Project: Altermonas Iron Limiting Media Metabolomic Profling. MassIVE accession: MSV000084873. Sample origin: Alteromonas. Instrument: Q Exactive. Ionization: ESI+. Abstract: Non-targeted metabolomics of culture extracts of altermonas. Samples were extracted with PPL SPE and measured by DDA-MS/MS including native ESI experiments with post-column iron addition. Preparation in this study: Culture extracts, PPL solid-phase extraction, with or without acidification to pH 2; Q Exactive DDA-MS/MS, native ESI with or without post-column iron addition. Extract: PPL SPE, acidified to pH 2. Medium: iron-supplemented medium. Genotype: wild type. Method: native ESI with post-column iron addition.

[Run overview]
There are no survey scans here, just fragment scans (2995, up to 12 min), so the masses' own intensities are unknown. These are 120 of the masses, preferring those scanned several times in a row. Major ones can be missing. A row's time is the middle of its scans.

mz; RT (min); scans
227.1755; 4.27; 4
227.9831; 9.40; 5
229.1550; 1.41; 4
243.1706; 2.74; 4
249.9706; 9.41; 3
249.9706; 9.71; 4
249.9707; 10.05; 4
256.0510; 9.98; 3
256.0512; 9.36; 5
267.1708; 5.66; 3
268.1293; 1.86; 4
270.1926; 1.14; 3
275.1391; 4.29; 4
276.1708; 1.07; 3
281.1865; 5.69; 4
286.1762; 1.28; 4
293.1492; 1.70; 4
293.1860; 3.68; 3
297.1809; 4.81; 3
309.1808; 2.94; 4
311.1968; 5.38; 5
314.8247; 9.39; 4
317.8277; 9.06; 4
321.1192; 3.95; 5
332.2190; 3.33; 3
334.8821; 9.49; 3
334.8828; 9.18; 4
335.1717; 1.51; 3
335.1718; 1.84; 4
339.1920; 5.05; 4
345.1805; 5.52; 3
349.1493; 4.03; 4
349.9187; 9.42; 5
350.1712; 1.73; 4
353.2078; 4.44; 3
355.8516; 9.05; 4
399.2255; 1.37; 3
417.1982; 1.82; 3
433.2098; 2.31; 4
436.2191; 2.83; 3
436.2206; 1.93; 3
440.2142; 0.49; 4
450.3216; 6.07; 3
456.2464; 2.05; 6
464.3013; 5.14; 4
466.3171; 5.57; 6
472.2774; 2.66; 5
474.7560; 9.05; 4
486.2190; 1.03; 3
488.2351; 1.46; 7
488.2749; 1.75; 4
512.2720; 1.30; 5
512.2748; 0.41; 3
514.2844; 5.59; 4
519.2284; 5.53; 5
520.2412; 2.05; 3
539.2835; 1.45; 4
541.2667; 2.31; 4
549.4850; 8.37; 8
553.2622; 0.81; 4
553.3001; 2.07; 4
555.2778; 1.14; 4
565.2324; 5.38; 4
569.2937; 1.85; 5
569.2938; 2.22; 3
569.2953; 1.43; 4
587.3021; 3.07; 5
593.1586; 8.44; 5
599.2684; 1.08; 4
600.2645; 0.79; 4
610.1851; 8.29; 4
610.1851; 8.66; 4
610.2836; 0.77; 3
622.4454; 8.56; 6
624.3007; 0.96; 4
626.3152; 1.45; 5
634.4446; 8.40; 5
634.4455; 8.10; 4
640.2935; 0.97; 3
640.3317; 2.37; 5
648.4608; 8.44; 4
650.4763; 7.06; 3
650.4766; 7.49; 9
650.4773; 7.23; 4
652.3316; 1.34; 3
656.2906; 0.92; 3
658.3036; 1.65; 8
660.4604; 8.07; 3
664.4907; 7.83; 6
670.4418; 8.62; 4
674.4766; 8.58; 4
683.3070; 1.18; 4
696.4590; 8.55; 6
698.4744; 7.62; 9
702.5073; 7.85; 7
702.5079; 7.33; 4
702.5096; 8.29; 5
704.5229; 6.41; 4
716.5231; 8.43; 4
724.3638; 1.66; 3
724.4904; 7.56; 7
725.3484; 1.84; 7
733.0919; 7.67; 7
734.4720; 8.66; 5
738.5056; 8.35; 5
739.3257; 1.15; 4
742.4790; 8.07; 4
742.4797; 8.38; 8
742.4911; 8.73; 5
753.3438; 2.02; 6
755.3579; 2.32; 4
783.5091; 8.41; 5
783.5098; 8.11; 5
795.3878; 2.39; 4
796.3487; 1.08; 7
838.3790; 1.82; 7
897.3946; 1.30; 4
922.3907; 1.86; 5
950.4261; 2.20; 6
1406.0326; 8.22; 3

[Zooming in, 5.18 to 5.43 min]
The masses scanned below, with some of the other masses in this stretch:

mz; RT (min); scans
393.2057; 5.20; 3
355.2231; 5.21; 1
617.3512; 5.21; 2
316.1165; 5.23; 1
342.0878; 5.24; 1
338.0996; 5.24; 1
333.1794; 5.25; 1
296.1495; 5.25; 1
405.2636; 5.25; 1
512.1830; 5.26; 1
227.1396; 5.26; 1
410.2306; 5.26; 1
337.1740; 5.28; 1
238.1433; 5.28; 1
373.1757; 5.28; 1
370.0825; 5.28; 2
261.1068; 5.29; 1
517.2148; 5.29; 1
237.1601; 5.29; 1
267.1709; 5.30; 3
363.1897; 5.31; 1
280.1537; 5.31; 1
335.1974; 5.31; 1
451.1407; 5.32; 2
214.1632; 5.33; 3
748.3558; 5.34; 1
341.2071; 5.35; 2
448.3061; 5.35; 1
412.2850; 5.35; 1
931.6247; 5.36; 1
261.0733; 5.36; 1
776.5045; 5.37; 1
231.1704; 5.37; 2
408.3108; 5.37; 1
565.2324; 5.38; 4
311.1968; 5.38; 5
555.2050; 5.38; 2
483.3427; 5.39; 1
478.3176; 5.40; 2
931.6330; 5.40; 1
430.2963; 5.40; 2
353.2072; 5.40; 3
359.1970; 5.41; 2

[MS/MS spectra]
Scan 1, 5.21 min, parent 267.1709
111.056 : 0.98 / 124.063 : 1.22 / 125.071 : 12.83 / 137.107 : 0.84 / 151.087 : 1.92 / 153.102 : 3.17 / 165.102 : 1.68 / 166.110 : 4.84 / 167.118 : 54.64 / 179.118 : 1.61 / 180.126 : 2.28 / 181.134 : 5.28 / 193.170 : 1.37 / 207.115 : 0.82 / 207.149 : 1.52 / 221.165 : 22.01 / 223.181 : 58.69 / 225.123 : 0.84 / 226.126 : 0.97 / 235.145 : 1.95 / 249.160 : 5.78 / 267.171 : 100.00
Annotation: The ion is C14H23N2O3+. Likely class: Diazines.
Peak assignments:
- 267.171 C14H23N2O3+ (precursor)
- 249.160 C14H21N2O2+ (loss of H2O)
- 223.181 C13H23N2O+ (loss of CO2)
- 221.165 C13H21N2O+ (loss of CH2O2)
- 181.134 C10H17N2O+ (loss of C4H6O2)
- 167.118 C9H15N2O+ (loss of C5H8O2)
- 153.102 C8H13N2O+ (loss of C6H10O2)
- 125.071 C6H9N2O+ (loss of C8H14O2)

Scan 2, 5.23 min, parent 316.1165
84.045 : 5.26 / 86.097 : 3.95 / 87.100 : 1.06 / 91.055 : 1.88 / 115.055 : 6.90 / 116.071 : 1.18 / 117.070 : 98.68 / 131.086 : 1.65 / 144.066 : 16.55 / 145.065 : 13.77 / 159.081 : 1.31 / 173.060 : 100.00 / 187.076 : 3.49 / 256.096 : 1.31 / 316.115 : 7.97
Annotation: By mass alone: 144.066 C6H10NO3+, 117.070 C9H9+, 115.055 C9H7+, 84.045 C4H6NO+. Ranked ion formulas (unconfirmed): C10H23NO8P+ 0.17.

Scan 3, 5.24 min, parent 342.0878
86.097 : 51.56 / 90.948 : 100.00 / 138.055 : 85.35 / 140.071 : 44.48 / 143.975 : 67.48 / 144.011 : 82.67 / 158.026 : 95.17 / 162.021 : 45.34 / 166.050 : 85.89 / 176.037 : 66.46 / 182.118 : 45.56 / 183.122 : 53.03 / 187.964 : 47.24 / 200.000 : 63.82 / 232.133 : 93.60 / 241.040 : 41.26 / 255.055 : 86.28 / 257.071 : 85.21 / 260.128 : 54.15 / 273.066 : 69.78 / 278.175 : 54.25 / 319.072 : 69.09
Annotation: Likely iron adduct ion: FeC13H22N2O5+.

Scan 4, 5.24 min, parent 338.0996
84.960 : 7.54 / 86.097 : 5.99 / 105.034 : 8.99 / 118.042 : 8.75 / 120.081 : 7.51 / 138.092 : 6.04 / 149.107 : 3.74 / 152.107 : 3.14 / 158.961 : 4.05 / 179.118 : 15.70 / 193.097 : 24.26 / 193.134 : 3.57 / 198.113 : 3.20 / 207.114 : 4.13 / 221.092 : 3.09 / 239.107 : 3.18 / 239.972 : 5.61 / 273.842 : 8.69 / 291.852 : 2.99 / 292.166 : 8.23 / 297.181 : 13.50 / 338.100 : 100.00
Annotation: By mass alone: 152.107 C9H14NO+, 149.107 C9H13N2+, 138.092 C8H12NO+, 120.081 C8H10N+, 86.097 C5H12N+. Commonly read as 120.081 (phenylalanine immonium), 86.097 (leucine or isoleucine immonium), though other structures fit.

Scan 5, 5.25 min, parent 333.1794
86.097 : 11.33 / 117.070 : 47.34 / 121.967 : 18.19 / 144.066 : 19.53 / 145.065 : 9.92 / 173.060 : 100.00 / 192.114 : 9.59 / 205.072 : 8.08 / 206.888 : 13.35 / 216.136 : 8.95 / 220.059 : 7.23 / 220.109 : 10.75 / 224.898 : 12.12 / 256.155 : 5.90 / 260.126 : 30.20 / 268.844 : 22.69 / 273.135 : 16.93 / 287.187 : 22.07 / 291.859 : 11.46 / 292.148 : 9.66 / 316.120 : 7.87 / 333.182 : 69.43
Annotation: By mass alone: 144.066 C6H10NO3+, 117.070 C9H9+, 86.097 C5H12N+.

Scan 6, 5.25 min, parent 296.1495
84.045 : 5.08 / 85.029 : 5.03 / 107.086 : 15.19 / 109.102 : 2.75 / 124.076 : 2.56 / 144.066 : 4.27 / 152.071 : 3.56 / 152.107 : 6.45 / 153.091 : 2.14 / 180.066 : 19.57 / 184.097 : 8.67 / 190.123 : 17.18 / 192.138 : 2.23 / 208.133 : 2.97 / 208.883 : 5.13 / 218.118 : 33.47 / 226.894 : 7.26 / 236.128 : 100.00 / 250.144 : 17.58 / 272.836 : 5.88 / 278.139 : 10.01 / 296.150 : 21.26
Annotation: The ion is C15H22NO5+. Likely class: Carboxylic acids and derivatives.
Peak assignments:
- 296.150 C15H22NO5+ (precursor)
- 278.139 C15H20NO4+ (loss of H2O)
- 250.144 C14H20NO3+ (loss of CH2O2)
- 236.128 C13H18NO3+ (loss of C2H4O2)
- 218.118 C13H16NO2+ (loss of C2H6O3)
- 190.123 C12H16NO+ (loss of C3H6O4)
- 184.097 C9H14NO3+ (loss of C6H8O2)
- 180.066 C9H10NO3+ (loss of C6H12O2)
- 152.107 C9H14NO+ (loss of C6H8O4)
- 144.066 C6H10NO3+ (loss of C9H12O2)
- 107.086 C8H11+ (loss of C7H11NO5)
- 85.029 C4H5O2+
- 84.045 C4H6NO+

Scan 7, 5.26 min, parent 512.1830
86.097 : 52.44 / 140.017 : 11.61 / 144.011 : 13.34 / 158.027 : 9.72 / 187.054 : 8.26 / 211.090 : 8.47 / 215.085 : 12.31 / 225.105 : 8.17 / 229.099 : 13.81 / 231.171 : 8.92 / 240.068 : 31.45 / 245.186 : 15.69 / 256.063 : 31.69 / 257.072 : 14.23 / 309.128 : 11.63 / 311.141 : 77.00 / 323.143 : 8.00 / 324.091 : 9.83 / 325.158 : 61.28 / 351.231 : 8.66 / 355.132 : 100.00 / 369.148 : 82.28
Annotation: By mass alone: 86.097 C5H12N+. Commonly read as 86.097 (leucine or isoleucine immonium), though other structures fit.

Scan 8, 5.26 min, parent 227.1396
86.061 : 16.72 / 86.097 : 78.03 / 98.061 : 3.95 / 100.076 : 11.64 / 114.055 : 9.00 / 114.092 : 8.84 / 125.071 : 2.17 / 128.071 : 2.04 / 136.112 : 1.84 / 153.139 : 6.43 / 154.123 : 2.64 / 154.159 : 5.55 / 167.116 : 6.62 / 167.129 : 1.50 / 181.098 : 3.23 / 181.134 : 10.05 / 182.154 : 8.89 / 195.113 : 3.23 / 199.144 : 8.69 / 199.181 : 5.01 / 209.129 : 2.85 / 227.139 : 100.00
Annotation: The ion is C11H19N2O3+. Likely class: Carboxylic acids and derivatives.
Peak assignments:
- 227.139 C11H19N2O3+ (precursor)
- 199.144 C10H19N2O2+ (loss of CO)
- 195.113 C10H15N2O2+ (loss of CH4O)
- 181.134 C10H17N2O+ (loss of CH2O2)
- 181.098 C9H13N2O2+ (loss of C2H6O)
- 153.139 C9H17N2+ (loss of C2H2O3)
- 114.092 C6H12NO+ (loss of C5H7NO2)
- 114.055 C5H8NO2+ (loss of C6H11NO)
- 100.076 C5H10NO+ (loss of C6H9NO2)
- 98.061 C5H8NO+ (loss of C6H11NO2)
- 86.097 C5H12N+ (loss of C6H7NO3)
- 86.061 C4H8NO+ (loss of C7H11NO2)

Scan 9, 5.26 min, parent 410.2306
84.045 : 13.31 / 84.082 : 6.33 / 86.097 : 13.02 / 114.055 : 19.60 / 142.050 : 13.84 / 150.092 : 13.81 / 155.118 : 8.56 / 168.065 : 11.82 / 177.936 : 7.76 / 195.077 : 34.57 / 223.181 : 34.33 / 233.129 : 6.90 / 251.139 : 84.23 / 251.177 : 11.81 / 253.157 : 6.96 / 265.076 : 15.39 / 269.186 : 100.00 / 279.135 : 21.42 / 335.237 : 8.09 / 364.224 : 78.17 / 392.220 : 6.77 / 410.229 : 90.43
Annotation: By mass alone: 155.118 C8H15N2O+, 150.092 C9H12NO+, 142.050 C6H8NO3+, 114.055 C5H8NO2+, 86.097 C5H12N+, 84.082 C5H10N+, 84.045 C4H6NO+. Ranked ion formulas (unconfirmed): C20H32N3O6+ 0.26.

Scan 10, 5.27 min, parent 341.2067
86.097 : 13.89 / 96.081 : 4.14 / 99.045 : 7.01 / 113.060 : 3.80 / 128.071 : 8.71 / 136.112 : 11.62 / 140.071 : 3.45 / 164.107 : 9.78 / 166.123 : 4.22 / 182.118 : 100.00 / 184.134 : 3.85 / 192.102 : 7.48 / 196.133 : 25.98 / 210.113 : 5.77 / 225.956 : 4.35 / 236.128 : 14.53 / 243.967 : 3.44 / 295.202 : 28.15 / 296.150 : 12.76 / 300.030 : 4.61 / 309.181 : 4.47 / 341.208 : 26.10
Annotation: Likely formula C17H28N2O5 ([M+H]+, ion C17H29N2O5+).
Peak assignments:
- 341.208 C17H29N2O5+ (precursor)
- 309.181 C16H25N2O4+ (loss of CH4O)
- 296.150 C15H22NO5+ (loss of C2H7N)
- 295.202 C16H27N2O3+ (loss of CH2O2)
- 236.128 C13H18NO3+ (loss of C4H11NO2)
- 210.113 C11H16NO3+ (loss of C6H13NO2)
- 196.133 C11H18NO2+ (loss of C6H11NO3)
- 192.102 C11H14NO2+ (loss of C6H15NO3)
- 182.118 C10H16NO2+ (loss of C7H13NO3)
- 166.123 C10H16NO+ (loss of C7H13NO4)
- 164.107 C10H14NO+ (loss of C7H15NO4)
- 136.112 C9H14N+
- 128.071 C6H10NO2+
- 99.045 C5H7O2+
- 96.081 C6H10N+
- 86.097 C5H12N+

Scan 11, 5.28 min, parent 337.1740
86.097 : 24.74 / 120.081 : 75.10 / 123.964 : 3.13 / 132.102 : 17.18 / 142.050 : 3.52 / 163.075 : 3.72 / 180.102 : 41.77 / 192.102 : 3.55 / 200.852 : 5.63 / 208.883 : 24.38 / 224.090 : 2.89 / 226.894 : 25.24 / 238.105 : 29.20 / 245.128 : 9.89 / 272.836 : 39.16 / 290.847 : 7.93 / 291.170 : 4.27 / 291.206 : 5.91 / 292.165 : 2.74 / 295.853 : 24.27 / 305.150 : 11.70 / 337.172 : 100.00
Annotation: Likely formula C15H26N2O5 ([M+Na]+, ion C15H26N2NaO5+). Likely class: Carboxylic acids and derivatives. This scan alone may not settle the call.
Peak assignments:
- 337.172 C15H26N2NaO5+ (precursor)
- 245.128 C14H17N2O2+
- 238.105 C10H17NNaO4+ (loss of C5H9NO)
- 192.102 C11H14NO2+
- 180.102 C10H14NO2+ (loss of C5H12NNaO3)
- 163.075 C10H11O2+
- 142.050 C6H8NO3+ (loss of C9H18NNaO2)
- 132.102 C6H14NO2+
- 120.081 C8H10N+
- 86.097 C5H12N+

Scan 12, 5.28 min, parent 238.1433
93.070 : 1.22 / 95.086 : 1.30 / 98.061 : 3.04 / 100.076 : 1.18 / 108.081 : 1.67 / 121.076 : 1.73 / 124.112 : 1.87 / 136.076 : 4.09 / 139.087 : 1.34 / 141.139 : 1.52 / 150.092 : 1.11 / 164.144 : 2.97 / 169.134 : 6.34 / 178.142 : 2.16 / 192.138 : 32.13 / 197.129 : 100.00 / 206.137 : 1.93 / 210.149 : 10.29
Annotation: Mass differences fit CO to 210.149, CH2O2 to 192.138. By mass alone: 169.134 C9H17N2O+.

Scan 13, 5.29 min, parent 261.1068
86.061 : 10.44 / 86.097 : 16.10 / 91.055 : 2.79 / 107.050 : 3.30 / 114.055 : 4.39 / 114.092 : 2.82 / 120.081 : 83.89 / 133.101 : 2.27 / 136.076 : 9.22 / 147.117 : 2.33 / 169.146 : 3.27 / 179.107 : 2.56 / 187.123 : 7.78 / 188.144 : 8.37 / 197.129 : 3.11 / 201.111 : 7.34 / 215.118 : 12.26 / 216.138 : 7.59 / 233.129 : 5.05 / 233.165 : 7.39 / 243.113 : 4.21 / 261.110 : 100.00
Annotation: By mass alone: 136.076 C8H10NO+, 120.081 C8H10N+, 114.055 C5H8NO2+, 86.097 C5H12N+, 86.061 C4H8NO+. Commonly read as 120.081 (phenylalanine immonium), 86.097 (leucine or isoleucine immonium), though other structures fit.

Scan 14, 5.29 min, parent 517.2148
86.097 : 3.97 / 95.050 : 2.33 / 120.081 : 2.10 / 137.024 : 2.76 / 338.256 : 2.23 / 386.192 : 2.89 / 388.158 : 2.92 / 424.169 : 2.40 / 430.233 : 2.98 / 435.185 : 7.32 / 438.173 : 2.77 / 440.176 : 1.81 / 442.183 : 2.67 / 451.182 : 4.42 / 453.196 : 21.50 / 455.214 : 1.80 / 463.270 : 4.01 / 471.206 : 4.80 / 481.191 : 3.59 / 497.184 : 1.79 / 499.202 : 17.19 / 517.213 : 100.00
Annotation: Mass differences fit C2H5NO2 to 442.183. By mass alone: 120.081 C8H10N+, 95.050 C6H7O+, 86.097 C5H12N+. Commonly read as 86.097 (leucine or isoleucine immonium), though other structures fit.

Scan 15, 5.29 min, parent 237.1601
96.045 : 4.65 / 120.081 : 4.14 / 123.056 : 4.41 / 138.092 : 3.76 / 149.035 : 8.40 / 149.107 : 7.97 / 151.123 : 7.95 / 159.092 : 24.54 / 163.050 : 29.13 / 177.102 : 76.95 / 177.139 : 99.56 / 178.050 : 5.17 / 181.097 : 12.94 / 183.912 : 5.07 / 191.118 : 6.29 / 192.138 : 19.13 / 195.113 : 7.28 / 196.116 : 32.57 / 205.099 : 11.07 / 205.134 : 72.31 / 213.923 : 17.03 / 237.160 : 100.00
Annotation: The ion is C13H21N2O2+.
Peak assignments:
- 237.160 C13H21N2O2+ (precursor)
- 205.134 C12H17N2O+ (loss of CH4O)
- 195.113 C10H15N2O2+ (loss of C3H6)
- 192.138 C12H18NO+ (loss of CH3NO)
- 191.118 C11H15N2O+ (loss of C2H6O)
- 181.097 C9H13N2O2+ (loss of C4H8)
- 177.139 C11H17N2+ (loss of C2H4O2)
- 177.102 C10H13N2O+ (loss of C3H8O)
- 159.092 C10H11N2+
- 151.123 C9H15N2+ (loss of C4H6O2)
- 149.107 C9H13N2+ (loss of C4H8O2)
- 123.056 C6H7N2O+ (loss of C7H14O)
- 120.081 C8H10N+ (loss of C5H11NO2)
- 96.045 C5H6NO+ (loss of C8H15NO)

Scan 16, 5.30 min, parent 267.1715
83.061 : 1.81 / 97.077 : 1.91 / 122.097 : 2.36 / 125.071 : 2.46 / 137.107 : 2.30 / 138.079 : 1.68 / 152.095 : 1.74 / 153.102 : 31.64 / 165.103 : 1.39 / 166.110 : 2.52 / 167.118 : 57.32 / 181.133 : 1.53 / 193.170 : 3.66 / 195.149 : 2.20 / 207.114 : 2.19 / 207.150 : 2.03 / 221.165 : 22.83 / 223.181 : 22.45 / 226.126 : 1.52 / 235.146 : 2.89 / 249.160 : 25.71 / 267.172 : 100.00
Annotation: The ion is C14H23N2O3+.
Peak assignments:
- 267.172 C14H23N2O3+ (precursor)
- 249.160 C14H21N2O2+ (loss of H2O)
- 223.181 C13H23N2O+ (loss of CO2)
- 221.165 C13H21N2O+ (loss of CH2O2)
- 193.170 C12H21N2+ (loss of C2H2O3)
- 167.118 C9H15N2O+ (loss of C5H8O2)
- 153.102 C8H13N2O+ (loss of C6H10O2)
- 137.107 C8H13N2+ (loss of C6H10O3)
- 125.071 C6H9N2O+ (loss of C8H14O2)
- 122.097 C8H12N+ (loss of C6H11NO3)

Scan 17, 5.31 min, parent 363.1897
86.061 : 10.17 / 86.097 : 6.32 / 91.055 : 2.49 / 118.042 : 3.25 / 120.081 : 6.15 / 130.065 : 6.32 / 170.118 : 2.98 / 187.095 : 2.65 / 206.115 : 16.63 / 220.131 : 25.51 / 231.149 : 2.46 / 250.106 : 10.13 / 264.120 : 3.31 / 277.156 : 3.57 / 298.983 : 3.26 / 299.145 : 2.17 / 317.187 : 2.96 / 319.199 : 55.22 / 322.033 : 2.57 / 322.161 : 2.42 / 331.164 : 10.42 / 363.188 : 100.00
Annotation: Comes out with scan 10, and together they fit one molecule, C17H28N2O5, as [M+H]+ there and [M+Na]+ here. The ion is then C17H28N2NaO5+.
Structure candidates for C17H28N2O5 [M+Na]+, most likely first:
- 45% Perindoprilat, CCCC(NC(C)C(=O)N1C(C(=O)O)CC2CCCCC21)C(=O)O
- 55% none of these
Peak assignments:
- 363.188 C17H28N2NaO5+ (precursor)
- 331.164 C16H24N2NaO4+ (loss of CH4O)
- 319.199 C16H28N2NaO3+ (loss of CO2)
- 277.156 C15H21N2O3+
- 264.120 C12H19NNaO4+ (loss of C5H9NO)
- 250.106 C11H17NNaO4+ (loss of C6H11NO)
- 231.149 C14H19N2O+
- 220.131 C11H19NNaO2+ (loss of C6H9NO3)
- 206.115 C10H17NNaO2+ (loss of C7H11NO3)
- 187.095 C7H16NaO4+ (loss of C10H12N2O)
- 170.118 C9H16NO2+ (loss of C8H12NNaO3)
- 130.065 C9H8N+
- 120.081 C8H10N+
- 91.055 C7H7+
- 86.097 C5H12N+
- 86.061 C4H8NO+

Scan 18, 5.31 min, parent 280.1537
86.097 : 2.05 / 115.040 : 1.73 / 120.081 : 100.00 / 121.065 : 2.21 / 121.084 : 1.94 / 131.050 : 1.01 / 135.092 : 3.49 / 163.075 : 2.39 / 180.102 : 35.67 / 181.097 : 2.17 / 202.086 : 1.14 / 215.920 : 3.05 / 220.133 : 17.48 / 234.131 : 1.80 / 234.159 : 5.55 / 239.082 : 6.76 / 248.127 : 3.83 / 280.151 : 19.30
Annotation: Level 3: related to the [M+H]+ ion of 3-hydroxypentanoyl phenylalanine, CCC(O)CC(=O)NC(Cc1ccccc1)C(=O)O, with +CH2 (+14.0157 Da). Ion C15H22NO4+, neutral C15H21NO4. Likely change: one more CH2 (methylated form or homolog). Treat the relationship as a lead only.
Peak assignments:
- 220.133 C13H18NO2+ (loss of C2H4O2)
- 180.102 C10H14NO2+ (loss of C5H8O2)
- 163.075 C10H11O2+ (loss of C5H11NO2)
- 131.050 C9H7O+ (loss of C6H15NO3)
- 121.065 C8H9O+ (loss of C7H13NO3)
- 120.081 C8H10N+ (loss of C7H12O4)

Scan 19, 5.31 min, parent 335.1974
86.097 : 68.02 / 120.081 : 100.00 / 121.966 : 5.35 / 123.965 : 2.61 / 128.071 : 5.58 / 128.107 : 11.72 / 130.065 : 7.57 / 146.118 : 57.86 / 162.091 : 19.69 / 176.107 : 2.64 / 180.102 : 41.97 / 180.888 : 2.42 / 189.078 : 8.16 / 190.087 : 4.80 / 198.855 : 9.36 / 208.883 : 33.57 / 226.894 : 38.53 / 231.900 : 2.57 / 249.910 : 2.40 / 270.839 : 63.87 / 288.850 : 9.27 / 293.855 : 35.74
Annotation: Ion formula probably C18H27N2O4+.
Structure candidates for C18H26N2O4 [M+H]+, most likely first:
- 19% COC(=O)C(Cc1ccccc1)NC(=O)C(CC(C)C)NC(C)=O
- 13% COC(=O)C(CC(C)C)NC(=O)C(Cc1ccccc1)NC(C)=O
- 4% CCC(C)C(NC(=O)C(Cc1ccccc1)NC(C)=O)C(=O)OC
- 64% none of these
Peak assignments:
- 190.087 C11H12NO2+ (loss of C7H15NO2)
- 180.102 C10H14NO2+ (loss of C8H13NO2)
- 162.091 C10H12NO+ (loss of C8H15NO3)
- 146.118 C7H16NO2+ (loss of C11H11NO2)
- 130.065 C9H8N+
- 128.107 C7H14NO+
- 128.071 C6H10NO2+
- 120.081 C8H10N+
- 86.097 C5H12N+

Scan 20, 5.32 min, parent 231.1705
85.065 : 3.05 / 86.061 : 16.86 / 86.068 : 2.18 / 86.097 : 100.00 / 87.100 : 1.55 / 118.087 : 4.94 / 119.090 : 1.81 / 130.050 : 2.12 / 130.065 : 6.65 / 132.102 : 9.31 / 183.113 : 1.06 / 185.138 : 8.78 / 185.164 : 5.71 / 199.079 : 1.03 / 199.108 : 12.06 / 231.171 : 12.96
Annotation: Likely formula C11H22N2O3 ([M+H]+, ion C11H23N2O3+).
Peak assignments:
- 231.171 C11H23N2O3+ (precursor)
- 185.164 C10H21N2O+ (loss of CH2O2)
- 132.102 C6H14NO2+ (loss of C5H9NO)
- 118.087 C5H12NO2+ (loss of C6H11NO)
- 86.097 C5H12N+ (loss of C6H11NO3)
- 86.061 C4H8NO+ (loss of C7H15NO2)

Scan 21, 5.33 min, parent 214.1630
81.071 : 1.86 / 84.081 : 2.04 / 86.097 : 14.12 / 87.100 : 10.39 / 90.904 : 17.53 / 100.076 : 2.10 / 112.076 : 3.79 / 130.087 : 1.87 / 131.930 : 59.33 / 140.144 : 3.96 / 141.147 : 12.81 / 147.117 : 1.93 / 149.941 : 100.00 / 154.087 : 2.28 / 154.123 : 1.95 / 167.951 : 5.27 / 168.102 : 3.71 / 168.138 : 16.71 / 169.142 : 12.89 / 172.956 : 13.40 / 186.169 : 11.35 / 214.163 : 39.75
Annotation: Mass differences fit CO to 186.169, CH3NO to 169.142. By mass alone: 86.097 C5H12N+.

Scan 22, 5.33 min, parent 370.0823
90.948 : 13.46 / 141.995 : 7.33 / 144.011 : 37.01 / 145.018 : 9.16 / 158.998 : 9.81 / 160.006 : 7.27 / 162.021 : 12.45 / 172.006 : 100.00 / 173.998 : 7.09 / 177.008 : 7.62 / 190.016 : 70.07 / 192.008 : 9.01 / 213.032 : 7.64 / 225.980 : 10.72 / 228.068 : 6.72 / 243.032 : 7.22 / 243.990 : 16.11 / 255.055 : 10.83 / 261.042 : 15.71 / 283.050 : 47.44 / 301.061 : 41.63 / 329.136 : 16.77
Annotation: Likely iron adduct ion: FeC14H22N2O6+.

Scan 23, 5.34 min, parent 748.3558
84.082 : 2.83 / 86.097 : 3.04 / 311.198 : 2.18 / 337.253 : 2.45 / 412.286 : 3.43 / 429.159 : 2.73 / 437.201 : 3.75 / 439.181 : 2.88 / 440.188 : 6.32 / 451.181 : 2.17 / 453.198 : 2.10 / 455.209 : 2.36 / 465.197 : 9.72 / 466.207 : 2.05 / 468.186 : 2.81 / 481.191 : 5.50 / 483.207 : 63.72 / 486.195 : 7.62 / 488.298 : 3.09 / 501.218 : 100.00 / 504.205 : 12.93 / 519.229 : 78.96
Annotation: Ranked ion formulas (unconfirmed): C33H59NNaO14S+ 0.27.

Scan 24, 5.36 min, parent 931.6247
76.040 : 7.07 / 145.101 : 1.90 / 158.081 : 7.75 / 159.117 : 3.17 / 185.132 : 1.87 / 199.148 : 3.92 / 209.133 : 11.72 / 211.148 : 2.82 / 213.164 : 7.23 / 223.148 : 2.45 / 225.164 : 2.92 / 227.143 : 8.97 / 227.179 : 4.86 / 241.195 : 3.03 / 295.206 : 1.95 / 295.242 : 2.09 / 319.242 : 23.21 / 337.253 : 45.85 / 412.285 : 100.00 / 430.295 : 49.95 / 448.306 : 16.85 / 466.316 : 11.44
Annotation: The ion is C52H87N2O12+. Likely class: Steroids and steroid derivatives.
Peak assignments:
- 466.316 C26H44NO6+
- 448.306 C26H42NO5+
- 430.295 C26H40NO4+
- 412.285 C26H38NO3+
- 337.253 C24H33O+
- 319.242 C24H31+
- 227.143 C16H19O+
- 213.164 C16H21+
- 209.133 C16H17+
- 158.081 C7H12NO3+
- 76.040 C2H6NO2+

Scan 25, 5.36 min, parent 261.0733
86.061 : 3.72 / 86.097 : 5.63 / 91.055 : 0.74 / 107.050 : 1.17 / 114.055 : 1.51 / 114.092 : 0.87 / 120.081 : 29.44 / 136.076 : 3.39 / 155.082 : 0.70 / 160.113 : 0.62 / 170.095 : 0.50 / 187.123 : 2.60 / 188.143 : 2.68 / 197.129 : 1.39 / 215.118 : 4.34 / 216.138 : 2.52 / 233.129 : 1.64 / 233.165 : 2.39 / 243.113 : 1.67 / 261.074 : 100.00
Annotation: By mass alone: 114.055 C5H8NO2+, 86.061 C4H8NO+. Ranked ion formulas (unconfirmed): C10H17N2O2S2+ 0.26.

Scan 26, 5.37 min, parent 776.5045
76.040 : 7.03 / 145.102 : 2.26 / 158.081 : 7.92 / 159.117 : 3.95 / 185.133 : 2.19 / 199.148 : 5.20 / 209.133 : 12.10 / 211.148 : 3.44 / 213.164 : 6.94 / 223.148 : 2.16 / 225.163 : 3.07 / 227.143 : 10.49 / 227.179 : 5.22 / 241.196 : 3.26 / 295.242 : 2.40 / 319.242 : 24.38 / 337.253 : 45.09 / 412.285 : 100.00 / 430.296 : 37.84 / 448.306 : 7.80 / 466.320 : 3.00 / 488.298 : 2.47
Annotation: By mass alone: 158.081 C7H12NO3+, 76.040 C2H6NO2+.

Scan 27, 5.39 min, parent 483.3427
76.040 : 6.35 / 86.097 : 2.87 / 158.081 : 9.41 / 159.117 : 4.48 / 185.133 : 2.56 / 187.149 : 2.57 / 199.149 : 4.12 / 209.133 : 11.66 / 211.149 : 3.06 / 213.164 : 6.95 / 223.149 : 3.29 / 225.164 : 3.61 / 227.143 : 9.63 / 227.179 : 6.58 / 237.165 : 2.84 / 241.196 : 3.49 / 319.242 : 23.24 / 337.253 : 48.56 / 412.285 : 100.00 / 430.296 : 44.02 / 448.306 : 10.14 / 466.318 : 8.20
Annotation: Level 3: C26H43NO6 | [M+NH4]+ | glycocholic acid or isomer | CC(CCC(=O)NCC(=O)O)C1CCC2C3C(O)CC4CC(O)CCC4(C)C3CC(O)C12C.
Peak assignments:
- 430.296 C26H40NO4+ (loss of 2 H2O + NH3)
- 412.285 C26H38NO3+
- 337.253 C24H33O+
- 319.242 C24H31+
- 241.196 C18H25+
- 237.165 C18H21+
- 227.179 C17H23+
- 227.143 C16H19O+
- 225.164 C17H21+
- 223.149 C17H19+
- 213.164 C16H21+
- 211.149 C16H19+
- 209.133 C16H17+
- 199.149 C15H19+
- 185.133 C14H17+
- 159.117 C12H15+
- 158.081 C7H12NO3+
- 76.040 C2H6NO2+

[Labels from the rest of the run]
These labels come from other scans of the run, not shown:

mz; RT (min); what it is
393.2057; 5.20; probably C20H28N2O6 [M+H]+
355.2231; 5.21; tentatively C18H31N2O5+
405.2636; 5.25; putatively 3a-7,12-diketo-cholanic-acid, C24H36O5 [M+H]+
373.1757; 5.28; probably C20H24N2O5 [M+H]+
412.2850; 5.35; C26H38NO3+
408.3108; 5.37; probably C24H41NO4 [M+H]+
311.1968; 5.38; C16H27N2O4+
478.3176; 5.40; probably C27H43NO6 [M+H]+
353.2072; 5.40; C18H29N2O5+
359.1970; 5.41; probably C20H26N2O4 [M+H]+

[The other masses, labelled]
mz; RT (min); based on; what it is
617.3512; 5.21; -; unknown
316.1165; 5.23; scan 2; unknown
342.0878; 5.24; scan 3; probably an iron adduct ion
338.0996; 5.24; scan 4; unknown
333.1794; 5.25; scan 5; unknown
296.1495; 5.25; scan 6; C15H22NO5+
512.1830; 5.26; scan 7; unknown
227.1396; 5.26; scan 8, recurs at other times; C11H19N2O3+ (perhaps background, or a peak's tail)
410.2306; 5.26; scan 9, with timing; probably [M+NH4]+ of the molecule that gives 393.2057 (C20H28N2O6)
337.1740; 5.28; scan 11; probably C15H26N2O5 [M+Na]+
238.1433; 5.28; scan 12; unknown
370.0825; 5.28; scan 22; probably an iron adduct ion
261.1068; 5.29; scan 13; unknown
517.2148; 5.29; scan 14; unknown
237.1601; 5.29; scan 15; C13H21N2O2+
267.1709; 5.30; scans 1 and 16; C14H23N2O3+
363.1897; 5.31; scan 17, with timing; probably [M+Na]+ of the molecule that gives 341.2071 (C17H28N2O5)
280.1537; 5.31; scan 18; probably C15H21NO4 [M+H]+
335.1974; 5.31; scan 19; tentatively C18H27N2O4+
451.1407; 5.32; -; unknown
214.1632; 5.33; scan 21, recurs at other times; unknown (perhaps background, or a peak's tail)
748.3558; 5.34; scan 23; unknown
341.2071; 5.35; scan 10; probably C17H28N2O5 [M+H]+
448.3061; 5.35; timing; probably [M+H-H2O]+ of the molecule that gives 483.3427 (tentatively glycocholic acid or an isomer)
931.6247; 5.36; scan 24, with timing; probably [2M+H]+ of the molecule that gives 483.3427 (tentatively glycocholic acid or an isomer)
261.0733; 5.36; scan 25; unknown
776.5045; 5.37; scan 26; unknown
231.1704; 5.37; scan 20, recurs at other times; probably C11H22N2O3 [M+H]+ (perhaps background, or a peak's tail)
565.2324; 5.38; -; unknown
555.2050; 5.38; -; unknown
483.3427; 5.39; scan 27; tentatively glycocholic acid or an isomer, C26H43NO6 [M+NH4]+
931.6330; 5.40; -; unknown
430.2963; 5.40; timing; probably [M+H-2H2O]+ of the molecule that gives 483.3427 (tentatively glycocholic acid or an isomer)

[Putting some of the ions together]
- At 5.20 min, 2 masses probably come from one molecule, C20H28N2O6: 393.2057 [M+H]+ and 410.2306 [M+NH4]+.
- At 5.35 min, 2 masses probably come from one molecule, C17H28N2O5: 341.2071 [M+H]+ and 363.1897 [M+Na]+.
- At 5.39 min, 4 masses probably come from one molecule, tentatively glycocholic acid or an isomer (C26H43NO6): 483.3427 [M+NH4]+, 448.3061 [M+H-H2O]+, 430.2963 [M+H-2H2O]+ and 931.6247 [2M+H]+.